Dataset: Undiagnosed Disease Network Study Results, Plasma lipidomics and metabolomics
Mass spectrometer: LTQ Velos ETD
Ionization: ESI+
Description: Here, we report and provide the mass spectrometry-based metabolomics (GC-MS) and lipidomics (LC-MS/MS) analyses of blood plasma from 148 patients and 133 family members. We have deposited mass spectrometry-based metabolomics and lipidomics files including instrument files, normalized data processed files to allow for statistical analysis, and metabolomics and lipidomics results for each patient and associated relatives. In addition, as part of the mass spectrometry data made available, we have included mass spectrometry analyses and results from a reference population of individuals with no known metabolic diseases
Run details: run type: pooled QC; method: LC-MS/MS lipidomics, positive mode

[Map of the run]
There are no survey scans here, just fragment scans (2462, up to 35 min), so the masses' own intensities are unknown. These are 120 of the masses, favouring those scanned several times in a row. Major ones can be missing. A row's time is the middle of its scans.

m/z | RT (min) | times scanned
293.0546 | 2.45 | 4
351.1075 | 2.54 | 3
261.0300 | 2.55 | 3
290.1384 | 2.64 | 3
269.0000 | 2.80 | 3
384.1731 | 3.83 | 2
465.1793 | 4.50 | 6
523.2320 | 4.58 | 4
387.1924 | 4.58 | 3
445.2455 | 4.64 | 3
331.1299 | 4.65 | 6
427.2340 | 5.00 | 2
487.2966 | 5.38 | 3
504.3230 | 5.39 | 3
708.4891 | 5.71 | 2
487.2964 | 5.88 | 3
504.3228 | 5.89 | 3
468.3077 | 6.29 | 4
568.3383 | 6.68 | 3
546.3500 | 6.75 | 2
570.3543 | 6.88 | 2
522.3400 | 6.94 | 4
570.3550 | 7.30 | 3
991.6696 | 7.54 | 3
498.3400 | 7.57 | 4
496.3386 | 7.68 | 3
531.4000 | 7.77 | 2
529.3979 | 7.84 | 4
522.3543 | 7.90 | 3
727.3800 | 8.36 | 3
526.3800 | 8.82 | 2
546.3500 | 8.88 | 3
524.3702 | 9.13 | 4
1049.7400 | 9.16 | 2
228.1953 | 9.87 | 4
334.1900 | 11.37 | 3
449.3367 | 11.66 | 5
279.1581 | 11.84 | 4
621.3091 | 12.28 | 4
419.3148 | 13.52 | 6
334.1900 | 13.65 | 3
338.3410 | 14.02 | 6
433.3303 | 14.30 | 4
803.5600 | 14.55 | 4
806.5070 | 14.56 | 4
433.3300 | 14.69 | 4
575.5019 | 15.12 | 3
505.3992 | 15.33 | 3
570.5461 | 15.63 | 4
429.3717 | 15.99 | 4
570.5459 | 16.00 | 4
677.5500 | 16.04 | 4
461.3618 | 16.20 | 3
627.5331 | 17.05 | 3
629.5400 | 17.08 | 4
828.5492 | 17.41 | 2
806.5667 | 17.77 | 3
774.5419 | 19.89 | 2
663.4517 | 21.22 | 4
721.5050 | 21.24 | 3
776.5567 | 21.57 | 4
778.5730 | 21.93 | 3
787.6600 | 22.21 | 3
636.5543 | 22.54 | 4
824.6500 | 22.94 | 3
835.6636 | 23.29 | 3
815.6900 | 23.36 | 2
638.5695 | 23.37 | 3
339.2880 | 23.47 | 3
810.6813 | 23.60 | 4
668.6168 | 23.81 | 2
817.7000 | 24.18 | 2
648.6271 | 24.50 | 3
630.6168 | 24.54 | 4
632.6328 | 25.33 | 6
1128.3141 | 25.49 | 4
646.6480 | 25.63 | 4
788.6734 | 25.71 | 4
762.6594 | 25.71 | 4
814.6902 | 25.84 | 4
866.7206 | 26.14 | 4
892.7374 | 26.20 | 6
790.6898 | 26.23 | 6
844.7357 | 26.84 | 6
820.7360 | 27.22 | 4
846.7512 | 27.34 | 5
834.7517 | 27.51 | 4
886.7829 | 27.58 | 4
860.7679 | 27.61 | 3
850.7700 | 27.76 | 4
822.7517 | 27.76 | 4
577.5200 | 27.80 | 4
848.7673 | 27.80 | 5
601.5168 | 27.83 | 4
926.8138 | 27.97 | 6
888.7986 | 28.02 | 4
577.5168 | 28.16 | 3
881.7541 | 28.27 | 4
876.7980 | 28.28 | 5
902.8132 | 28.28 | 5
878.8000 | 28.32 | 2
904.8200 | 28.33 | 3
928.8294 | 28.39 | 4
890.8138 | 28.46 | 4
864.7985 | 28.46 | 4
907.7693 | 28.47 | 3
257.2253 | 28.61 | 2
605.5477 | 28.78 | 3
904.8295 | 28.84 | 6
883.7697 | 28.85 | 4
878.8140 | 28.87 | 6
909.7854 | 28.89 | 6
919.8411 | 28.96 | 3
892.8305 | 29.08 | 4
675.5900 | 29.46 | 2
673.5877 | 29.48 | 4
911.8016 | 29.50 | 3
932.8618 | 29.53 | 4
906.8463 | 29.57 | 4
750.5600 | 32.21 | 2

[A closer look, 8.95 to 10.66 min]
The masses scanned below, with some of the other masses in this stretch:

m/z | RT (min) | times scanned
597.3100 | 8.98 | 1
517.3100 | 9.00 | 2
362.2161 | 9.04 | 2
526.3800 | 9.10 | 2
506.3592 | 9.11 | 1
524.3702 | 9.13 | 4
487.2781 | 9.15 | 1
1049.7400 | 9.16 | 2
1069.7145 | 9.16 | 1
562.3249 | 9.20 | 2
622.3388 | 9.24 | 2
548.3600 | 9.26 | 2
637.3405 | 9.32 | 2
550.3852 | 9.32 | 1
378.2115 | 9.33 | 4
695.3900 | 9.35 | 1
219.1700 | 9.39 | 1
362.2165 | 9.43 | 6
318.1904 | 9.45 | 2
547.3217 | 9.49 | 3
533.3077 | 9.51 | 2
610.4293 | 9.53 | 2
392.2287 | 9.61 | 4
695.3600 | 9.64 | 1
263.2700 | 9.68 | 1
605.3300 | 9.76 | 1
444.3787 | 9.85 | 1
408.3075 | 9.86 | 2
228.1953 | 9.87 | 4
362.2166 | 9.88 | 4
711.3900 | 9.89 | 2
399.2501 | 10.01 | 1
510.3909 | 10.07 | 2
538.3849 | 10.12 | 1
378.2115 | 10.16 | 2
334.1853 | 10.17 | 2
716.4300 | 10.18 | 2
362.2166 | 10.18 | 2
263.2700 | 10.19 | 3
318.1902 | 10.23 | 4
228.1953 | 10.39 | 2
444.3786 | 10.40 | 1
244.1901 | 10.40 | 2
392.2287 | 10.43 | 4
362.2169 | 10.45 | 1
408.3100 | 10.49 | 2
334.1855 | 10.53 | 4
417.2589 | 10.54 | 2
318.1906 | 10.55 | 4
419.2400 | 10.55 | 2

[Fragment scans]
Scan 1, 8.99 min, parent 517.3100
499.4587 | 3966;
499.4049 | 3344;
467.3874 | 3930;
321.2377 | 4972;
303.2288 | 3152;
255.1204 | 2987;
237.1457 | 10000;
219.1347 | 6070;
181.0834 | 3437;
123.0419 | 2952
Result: Not annotated.

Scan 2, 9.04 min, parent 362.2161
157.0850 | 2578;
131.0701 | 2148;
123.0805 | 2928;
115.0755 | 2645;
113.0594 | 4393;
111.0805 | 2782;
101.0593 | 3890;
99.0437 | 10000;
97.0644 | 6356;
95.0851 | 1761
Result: C17H32NO7+; most likely C17H28O7 as [M+NH4]+. No structure assigned. (p = 0.79).
Peak formulas, by exact mass:
  95.0851 C7H11+
  97.0644 C6H9O+
  99.0437 C5H7O2+
  101.0593 C5H9O2+
  111.0805 C7H11O+
  113.0594 C6H9O2+
  115.0755 C6H11O2+
  123.0805 C8H11O+
  131.0701 C6H11O3+
  157.0850 C8H13O3+

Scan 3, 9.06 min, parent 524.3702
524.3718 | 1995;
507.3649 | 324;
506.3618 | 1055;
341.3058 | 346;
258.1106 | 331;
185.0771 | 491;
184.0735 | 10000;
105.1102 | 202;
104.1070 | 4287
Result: [M+H]+ of LPC 18:0, C26H54NO7P (rule-based lipid annotation).
Peak formulas, by exact mass:
  104.1070 C5H14NO+
  184.0735 C5H15NO4P+
  506.3618 C26H53NO6P+
  524.3718 precursor

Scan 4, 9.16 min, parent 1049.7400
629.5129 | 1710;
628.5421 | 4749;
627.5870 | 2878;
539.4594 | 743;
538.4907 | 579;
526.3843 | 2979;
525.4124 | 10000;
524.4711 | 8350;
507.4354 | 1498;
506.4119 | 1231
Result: Ion formula probably C52H109N2O14P2+. The selected precursor is its M+2 isotope peak.

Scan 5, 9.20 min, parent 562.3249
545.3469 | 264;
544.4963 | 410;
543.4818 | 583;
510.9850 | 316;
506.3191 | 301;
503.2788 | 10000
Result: Appears at about the same time as scan 3, and the two masses fit one molecule, C26H54NO7P, as [M+H]+ there and [M+K]+ here. The ion is then C26H54KNO7P+.

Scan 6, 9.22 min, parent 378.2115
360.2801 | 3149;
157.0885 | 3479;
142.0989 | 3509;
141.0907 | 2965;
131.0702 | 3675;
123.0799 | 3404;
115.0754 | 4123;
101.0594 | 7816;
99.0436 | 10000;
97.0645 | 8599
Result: Ion formula probably C17H32NO8+. The call may need more than this one scan. (p = 0.62).
Peak formulas, by exact mass:
  97.0645 C6H9O+
  99.0436 C5H7O2+
  101.0594 C5H9O2+
  115.0754 C6H11O2+
  123.0799 C8H11O+
  131.0702 C6H11O3+
  141.0907 C8H13O2+
  157.0885 C11H11N+•

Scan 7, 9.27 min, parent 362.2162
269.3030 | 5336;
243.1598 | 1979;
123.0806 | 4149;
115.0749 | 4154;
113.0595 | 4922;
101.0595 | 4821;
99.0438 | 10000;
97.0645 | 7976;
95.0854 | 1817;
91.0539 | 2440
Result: C17H32NO7+; most likely C17H28O7 as [M+NH4]+. No structure assigned. (p = 0.78).
Peak formulas, by exact mass:
  91.0539 C7H7+
  95.0854 C7H11+
  97.0645 C6H9O+
  99.0438 C5H7O2+
  101.0595 C5H9O2+
  113.0595 C6H9O2+
  115.0749 C6H11O2+
  123.0806 C8H11O+

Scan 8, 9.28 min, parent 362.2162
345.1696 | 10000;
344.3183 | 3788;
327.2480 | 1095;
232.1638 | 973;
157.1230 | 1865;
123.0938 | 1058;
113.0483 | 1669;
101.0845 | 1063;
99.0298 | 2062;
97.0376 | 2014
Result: The ion is C17H32NO7+. A better scan would help confirm this.

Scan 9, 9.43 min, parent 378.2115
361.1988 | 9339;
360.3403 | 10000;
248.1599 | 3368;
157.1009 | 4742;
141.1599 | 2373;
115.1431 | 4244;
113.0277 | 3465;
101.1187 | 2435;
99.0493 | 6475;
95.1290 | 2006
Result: Fragments with one fitting formula: 157.1009 C12H13+.

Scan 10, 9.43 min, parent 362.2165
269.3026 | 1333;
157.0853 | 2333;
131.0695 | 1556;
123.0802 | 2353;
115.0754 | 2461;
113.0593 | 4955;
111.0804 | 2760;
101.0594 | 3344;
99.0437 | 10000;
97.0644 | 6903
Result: C17H32NO7+; most likely C17H28O7 as [M+NH4]+. No structure assigned. (p = 0.79).
Peak formulas, by exact mass:
  97.0644 C6H9O+
  99.0437 C5H7O2+
  101.0594 C5H9O2+
  111.0804 C7H11O+
  113.0593 C6H9O2+
  115.0754 C6H11O2+
  123.0802 C8H11O+
  131.0695 C6H11O3+
  157.0853 C8H13O3+

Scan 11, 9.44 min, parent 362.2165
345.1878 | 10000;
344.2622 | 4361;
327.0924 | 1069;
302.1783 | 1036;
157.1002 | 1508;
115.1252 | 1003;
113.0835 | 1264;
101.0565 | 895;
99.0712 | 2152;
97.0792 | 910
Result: The ion is C17H32NO7+. A better scan would help confirm this.

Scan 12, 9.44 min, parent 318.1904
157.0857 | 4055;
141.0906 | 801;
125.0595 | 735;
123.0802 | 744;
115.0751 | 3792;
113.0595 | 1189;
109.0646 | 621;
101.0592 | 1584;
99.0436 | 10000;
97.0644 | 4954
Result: C15H28NO6+; most likely C15H24O6 as [M+NH4]+. No structure assigned. (p = 0.88).
Peak formulas, by exact mass:
  97.0644 C6H9O+
  99.0436 C5H7O2+
  101.0592 C5H9O2+
  109.0646 C7H9O+
  113.0595 C6H9O2+
  115.0751 C6H11O2+
  123.0802 C8H11O+
  125.0595 C7H9O2+
  141.0906 C8H13O2+
  157.0857 C8H13O3+
Structure candidates for C15H24O6 [M+NH4]+, most likely first:
  CC=COC1C(C2COC(C)(C)O2)OC2OC(C)(C)OC21: 0.11
  not listed: 0.89

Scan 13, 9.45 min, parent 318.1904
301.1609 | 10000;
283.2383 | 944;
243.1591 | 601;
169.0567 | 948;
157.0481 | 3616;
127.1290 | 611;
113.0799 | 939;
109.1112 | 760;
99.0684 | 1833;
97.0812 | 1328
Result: Ion formula probably C15H28NO6+. A better scan would help confirm this.

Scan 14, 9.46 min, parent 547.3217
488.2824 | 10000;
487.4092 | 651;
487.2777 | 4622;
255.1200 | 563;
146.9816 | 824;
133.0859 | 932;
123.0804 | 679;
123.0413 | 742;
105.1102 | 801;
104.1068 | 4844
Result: Fragments with one fitting formula: 133.0859 C6H13O3+, 123.0804 C8H11O+, 104.1068 C5H14NO+.

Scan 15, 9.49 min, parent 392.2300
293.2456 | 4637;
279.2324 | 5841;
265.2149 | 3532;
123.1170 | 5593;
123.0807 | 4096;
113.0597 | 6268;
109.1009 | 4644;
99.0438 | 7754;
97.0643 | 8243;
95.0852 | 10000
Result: Fragments with one fitting formula: 123.1170 C9H15+, 123.0807 C8H11O+, 113.0597 C6H9O2+, 109.1009 C8H13+, 99.0438 C5H7O2+, 95.0852 C7H11+.

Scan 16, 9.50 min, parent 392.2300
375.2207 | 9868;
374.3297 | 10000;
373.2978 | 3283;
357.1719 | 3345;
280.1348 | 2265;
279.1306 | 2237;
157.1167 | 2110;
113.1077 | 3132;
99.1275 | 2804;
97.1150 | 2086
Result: Fragments with one fitting formula: 113.1077 C6H13N2+.

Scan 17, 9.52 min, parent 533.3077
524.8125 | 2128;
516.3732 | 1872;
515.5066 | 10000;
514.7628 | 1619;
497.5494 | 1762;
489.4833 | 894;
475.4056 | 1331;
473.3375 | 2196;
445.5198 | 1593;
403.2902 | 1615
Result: Ion formula probably C30H45O8+. A better scan would help confirm this.

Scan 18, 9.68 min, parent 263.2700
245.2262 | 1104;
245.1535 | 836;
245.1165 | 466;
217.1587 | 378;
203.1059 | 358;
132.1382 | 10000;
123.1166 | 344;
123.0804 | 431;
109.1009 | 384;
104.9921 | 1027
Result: Ion formula probably C14H35N2O2+. (p = 0.74).
Peak formulas, by exact mass:
  132.1382 C7H18NO+

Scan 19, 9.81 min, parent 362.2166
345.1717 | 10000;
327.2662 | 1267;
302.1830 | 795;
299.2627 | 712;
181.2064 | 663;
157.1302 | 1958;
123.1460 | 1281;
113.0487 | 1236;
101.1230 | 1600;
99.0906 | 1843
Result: The ion is C17H32NO7+. A better scan would help confirm this.

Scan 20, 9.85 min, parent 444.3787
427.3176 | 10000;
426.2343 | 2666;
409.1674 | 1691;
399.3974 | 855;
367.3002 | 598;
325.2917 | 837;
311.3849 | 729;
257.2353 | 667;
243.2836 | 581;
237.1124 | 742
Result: Ion formula probably C24H50N3O4+. A better scan would help confirm this. Some main peaks are unassigned, so the spectrum may be mixed.

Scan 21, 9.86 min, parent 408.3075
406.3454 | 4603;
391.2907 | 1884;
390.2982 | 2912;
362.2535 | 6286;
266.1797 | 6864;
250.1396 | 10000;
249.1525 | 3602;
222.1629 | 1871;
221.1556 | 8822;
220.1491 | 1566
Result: Ion formula probably C22H43NNaO4+. Another ion of the same compound would help confirm this.

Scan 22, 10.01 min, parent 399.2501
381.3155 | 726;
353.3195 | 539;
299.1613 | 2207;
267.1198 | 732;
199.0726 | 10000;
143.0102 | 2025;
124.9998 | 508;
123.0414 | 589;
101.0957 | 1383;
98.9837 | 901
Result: Likely Tri(butoxyethyl)phosphate, CCCCOCCOP(=O)(OCCOCCCC)OCCOCCCC (C18H39O7P, [M+H]+). (p = 0.90). Class: Organic phosphoric acids and derivatives.
Peak formulas, by exact mass:
  98.9837 H4O4P+
  101.0957 C6H13O+ (piece *CCOCCCC)
  124.9998 C2H6O4P+
  143.0102 C2H8O5P+
  199.0726 C6H16O5P+
  299.1613 C12H28O6P+ (piece *OP(=O)(OCCOCCCC)OCCOCCCC)
Structure candidates for C18H39O7P [M+H]+, most likely first:
  Tri(butoxyethyl)phosphate, CCCCOCCOP(=O)(OCCOCCCC)OCCOCCCC: 0.90
  not listed: 0.10

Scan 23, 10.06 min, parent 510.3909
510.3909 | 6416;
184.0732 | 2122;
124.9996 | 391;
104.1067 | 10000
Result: Likely the lipid LPC O-18:0 (C26H56NO6P, [M+H]+). (p = 0.76).
Peak formulas, by exact mass:
  104.1067 C5H14NO+
  184.0732 C5H15NO4P+
  510.3909 precursor

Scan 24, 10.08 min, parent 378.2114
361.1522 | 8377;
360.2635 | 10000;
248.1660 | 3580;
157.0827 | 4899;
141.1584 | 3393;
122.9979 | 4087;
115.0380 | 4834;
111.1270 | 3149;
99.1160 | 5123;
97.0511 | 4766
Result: Ion formula probably C17H32NO8+. A better scan would help confirm this.

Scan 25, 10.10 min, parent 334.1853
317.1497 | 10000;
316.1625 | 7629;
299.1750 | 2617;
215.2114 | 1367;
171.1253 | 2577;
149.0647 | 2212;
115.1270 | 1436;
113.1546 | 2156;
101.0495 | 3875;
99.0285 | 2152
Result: Unknown.

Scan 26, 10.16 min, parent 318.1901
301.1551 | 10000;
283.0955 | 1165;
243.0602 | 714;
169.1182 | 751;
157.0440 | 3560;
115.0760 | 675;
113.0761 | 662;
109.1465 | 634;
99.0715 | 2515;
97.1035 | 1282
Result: The ion is C15H28NO6+. A better scan would help confirm this. Some main peaks are unassigned, so the spectrum may be mixed.

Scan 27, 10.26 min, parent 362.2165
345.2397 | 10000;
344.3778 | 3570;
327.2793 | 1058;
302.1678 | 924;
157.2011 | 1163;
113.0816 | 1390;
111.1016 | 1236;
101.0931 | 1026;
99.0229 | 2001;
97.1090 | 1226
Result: The ion is C17H32NO7+. A better scan would help confirm this.

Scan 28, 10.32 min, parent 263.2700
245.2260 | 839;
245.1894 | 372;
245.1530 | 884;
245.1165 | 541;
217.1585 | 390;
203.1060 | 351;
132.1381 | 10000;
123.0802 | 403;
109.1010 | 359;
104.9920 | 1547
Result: Ion formula probably C14H35N2O2+. (p = 0.74).
Peak formulas, by exact mass:
  132.1381 C7H18NO+

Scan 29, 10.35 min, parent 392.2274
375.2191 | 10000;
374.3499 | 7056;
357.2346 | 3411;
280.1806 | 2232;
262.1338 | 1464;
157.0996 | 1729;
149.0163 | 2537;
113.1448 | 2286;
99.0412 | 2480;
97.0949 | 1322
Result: Ion formula probably C18H34NO8+. A better scan would help confirm this.

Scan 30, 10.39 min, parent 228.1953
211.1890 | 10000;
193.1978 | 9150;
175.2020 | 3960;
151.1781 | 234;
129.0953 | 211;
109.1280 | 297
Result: The ion is C13H26NO2+. A better scan would help confirm this. Some main peaks are unassigned, so the spectrum may be mixed.

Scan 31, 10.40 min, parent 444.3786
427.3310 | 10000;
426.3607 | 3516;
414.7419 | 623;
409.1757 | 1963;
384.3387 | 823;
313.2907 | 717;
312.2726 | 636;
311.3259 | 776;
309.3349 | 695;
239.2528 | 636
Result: Reads as siloxane background ion. A better scan would help confirm this. (p = 0.93)

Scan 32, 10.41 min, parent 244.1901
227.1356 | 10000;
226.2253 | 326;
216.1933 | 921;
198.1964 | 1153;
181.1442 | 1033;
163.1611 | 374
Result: The ion is C13H26NO3+. A better scan would help confirm this. Some main peaks are unassigned, so the spectrum may be mixed.

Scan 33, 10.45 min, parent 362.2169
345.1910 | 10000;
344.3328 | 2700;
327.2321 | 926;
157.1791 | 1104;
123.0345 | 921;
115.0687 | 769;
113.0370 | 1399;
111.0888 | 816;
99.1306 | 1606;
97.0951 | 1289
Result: C17H32NO7+; most likely C17H28O7 as [M+NH4]+. No structure assigned. A better scan would help confirm this. (p = 0.74).
Peak formulas, by exact mass:
  345.1910 C17H29O7+

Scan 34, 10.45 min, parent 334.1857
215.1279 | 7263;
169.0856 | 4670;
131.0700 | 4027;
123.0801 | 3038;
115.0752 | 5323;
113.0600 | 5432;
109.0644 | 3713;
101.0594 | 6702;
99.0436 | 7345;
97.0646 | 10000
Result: Ion formula probably C15H28NO7+. The call may need more than this one scan. (p = 0.77).
Peak formulas, by exact mass:
  97.0646 C6H9O+
  99.0436 C5H7O2+
  101.0594 C5H9O2+
  109.0644 C7H9O+
  113.0600 C6H9O2+
  115.0752 C6H11O2+
  123.0801 C8H11O+
  131.0700 C6H11O3+
  169.0856 C9H13O3+
  215.1279 C11H19O4+

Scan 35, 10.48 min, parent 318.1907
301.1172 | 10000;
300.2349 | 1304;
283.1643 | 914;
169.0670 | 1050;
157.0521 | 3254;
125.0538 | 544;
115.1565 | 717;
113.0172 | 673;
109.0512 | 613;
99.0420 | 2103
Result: The ion is C15H28NO6+. A better scan would help confirm this. Some main peaks are unassigned, so the spectrum may be mixed.

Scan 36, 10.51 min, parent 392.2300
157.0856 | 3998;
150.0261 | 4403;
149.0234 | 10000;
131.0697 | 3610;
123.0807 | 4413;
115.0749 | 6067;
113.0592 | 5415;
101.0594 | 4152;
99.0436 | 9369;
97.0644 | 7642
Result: Fragments with one fitting formula: 157.0856 C8H13O3+, 123.0807 C8H11O+, 115.0749 C6H11O2+, 101.0594 C5H9O2+, 97.0644 C6H9O+.

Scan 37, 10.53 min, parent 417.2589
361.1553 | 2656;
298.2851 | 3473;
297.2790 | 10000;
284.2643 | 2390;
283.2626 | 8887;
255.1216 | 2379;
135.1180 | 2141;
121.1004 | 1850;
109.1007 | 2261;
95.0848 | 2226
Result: Candidate ion formulas, none certain: C23H38NaO5+, score 0.10. Fragments with one fitting formula: 121.1004 C9H13+, 109.1007 C8H13+, 95.0848 C7H11+.

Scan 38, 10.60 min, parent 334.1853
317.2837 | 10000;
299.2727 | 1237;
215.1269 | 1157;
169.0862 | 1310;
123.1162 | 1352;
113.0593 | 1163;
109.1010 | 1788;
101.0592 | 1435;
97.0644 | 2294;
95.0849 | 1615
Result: Ion formula probably C15H28NO7+. The call may need more than this one scan. (p = 0.75).
Peak formulas, by exact mass:
  95.0849 C7H11+
  97.0644 C6H9O+
  101.0592 C5H9O2+
  109.1010 C8H13+
  113.0593 C6H9O2+
  123.1162 C9H15+
  169.0862 C9H13O3+
  215.1269 C11H19O4+

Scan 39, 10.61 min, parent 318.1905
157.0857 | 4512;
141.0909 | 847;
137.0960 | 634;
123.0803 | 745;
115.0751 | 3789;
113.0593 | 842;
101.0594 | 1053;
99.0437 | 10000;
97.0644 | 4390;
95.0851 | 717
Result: C15H28NO6+; most likely C15H24O6 as [M+NH4]+. No structure assigned. (p = 0.87).
Peak formulas, by exact mass:
  95.0851 C7H11+
  97.0644 C6H9O+
  99.0437 C5H7O2+
  101.0594 C5H9O2+
  113.0593 C6H9O2+
  115.0751 C6H11O2+
  123.0803 C8H11O+
  137.0960 C9H13O+
  141.0909 C8H13O2+
  157.0857 C8H13O3+
Structure candidates for C15H24O6 [M+NH4]+, most likely first:
  CC=COC1C(C2COC(C)(C)O2)OC2OC(C)(C)OC21: 0.11
  not listed: 0.89

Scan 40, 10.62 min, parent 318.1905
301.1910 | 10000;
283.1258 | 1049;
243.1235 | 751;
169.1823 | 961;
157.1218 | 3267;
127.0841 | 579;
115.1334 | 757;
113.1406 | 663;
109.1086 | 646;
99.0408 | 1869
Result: The ion is C15H28NO6+. A better scan would help confirm this.

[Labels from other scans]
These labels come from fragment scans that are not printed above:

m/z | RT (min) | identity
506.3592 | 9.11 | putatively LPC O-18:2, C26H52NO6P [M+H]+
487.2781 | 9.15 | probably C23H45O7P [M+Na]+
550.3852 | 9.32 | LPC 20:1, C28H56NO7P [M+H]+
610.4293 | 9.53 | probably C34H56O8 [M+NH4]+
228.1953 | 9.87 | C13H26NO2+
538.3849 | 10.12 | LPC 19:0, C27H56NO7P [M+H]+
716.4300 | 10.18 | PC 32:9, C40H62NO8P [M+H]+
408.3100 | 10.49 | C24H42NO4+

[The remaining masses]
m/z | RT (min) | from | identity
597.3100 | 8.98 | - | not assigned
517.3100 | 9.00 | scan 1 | not assigned
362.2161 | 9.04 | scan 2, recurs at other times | probably C17H28O7 [M+NH4]+ (perhaps background, or a peak's tail)
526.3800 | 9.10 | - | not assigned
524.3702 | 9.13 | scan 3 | LPC 18:0, C26H54NO7P [M+H]+
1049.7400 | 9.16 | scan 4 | perhaps an isotope peak of C52H109N2O14P2+
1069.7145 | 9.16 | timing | probably [2M+Na]+ of the molecule that gives 524.3702 (LPC 18:0)
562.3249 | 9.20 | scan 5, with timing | probably [M+K]+ of the molecule that gives 524.3702 (LPC 18:0)
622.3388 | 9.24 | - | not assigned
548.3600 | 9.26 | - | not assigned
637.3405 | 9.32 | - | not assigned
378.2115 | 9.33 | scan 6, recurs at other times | tentatively C17H32NO8+ (perhaps background, or a peak's tail)
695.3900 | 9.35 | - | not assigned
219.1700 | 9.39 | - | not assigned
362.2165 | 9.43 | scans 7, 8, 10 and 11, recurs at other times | probably C17H28O7 [M+NH4]+ (perhaps background, or a peak's tail)
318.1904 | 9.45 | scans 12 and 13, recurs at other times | probably C15H24O6 [M+NH4]+ (perhaps background, or a peak's tail)
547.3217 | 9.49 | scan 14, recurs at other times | not assigned (perhaps background, or a peak's tail)
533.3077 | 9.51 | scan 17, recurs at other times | tentatively C30H45O8+ (perhaps background, or a peak's tail)
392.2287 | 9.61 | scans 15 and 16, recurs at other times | not assigned (perhaps background, or a peak's tail)
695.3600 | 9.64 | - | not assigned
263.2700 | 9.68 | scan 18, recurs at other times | tentatively C14H35N2O2+ (perhaps background, or a peak's tail)
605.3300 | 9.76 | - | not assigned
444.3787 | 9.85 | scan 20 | tentatively C24H50N3O4+ (the spectrum may be mixed)
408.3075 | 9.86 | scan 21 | tentatively C22H43NNaO4+
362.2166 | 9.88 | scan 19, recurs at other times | probably C17H32NO7+ (perhaps background, or a peak's tail)
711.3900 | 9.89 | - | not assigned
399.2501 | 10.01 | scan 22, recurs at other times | likely Tri(butoxyethyl)phosphate, C18H39O7P [M+H]+, usually a lab contaminant (perhaps background, or a peak's tail)
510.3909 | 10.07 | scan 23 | likely LPC O-18:0, C26H56NO6P [M+H]+
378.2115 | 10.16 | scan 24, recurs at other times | tentatively C17H32NO8+ (perhaps background, or a peak's tail)
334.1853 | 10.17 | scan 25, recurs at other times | not assigned (perhaps background, or a peak's tail)
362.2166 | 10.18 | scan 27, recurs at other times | probably C17H32NO7+ (perhaps background, or a peak's tail)
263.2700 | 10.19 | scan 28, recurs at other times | tentatively C14H35N2O2+ (perhaps background, or a peak's tail)
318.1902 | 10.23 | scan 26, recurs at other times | probably C15H28NO6+ (the spectrum may be mixed) (perhaps background, or a peak's tail)
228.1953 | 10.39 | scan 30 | probably C13H26NO2+ (the spectrum may be mixed)
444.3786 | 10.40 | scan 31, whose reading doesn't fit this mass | not assigned
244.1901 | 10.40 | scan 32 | probably C13H26NO3+ (the spectrum may be mixed)
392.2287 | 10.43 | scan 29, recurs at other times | tentatively C18H34NO8+ (perhaps background, or a peak's tail)
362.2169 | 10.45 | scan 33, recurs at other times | probably C17H28O7 [M+NH4]+ (perhaps background, or a peak's tail)
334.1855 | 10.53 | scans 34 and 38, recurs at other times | tentatively C15H28NO7+ (perhaps background, or a peak's tail)
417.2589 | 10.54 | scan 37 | not assigned
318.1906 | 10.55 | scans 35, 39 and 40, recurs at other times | probably C15H24O6 [M+NH4]+ (perhaps background, or a peak's tail)
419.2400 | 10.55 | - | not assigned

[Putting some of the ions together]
- At 9.13 min, 3 masses probably come from one molecule, LPC 18:0 (C26H54NO7P): 524.3702 [M+H]+, 562.3249 [M+K]+ and 1069.7145 [2M+Na]+.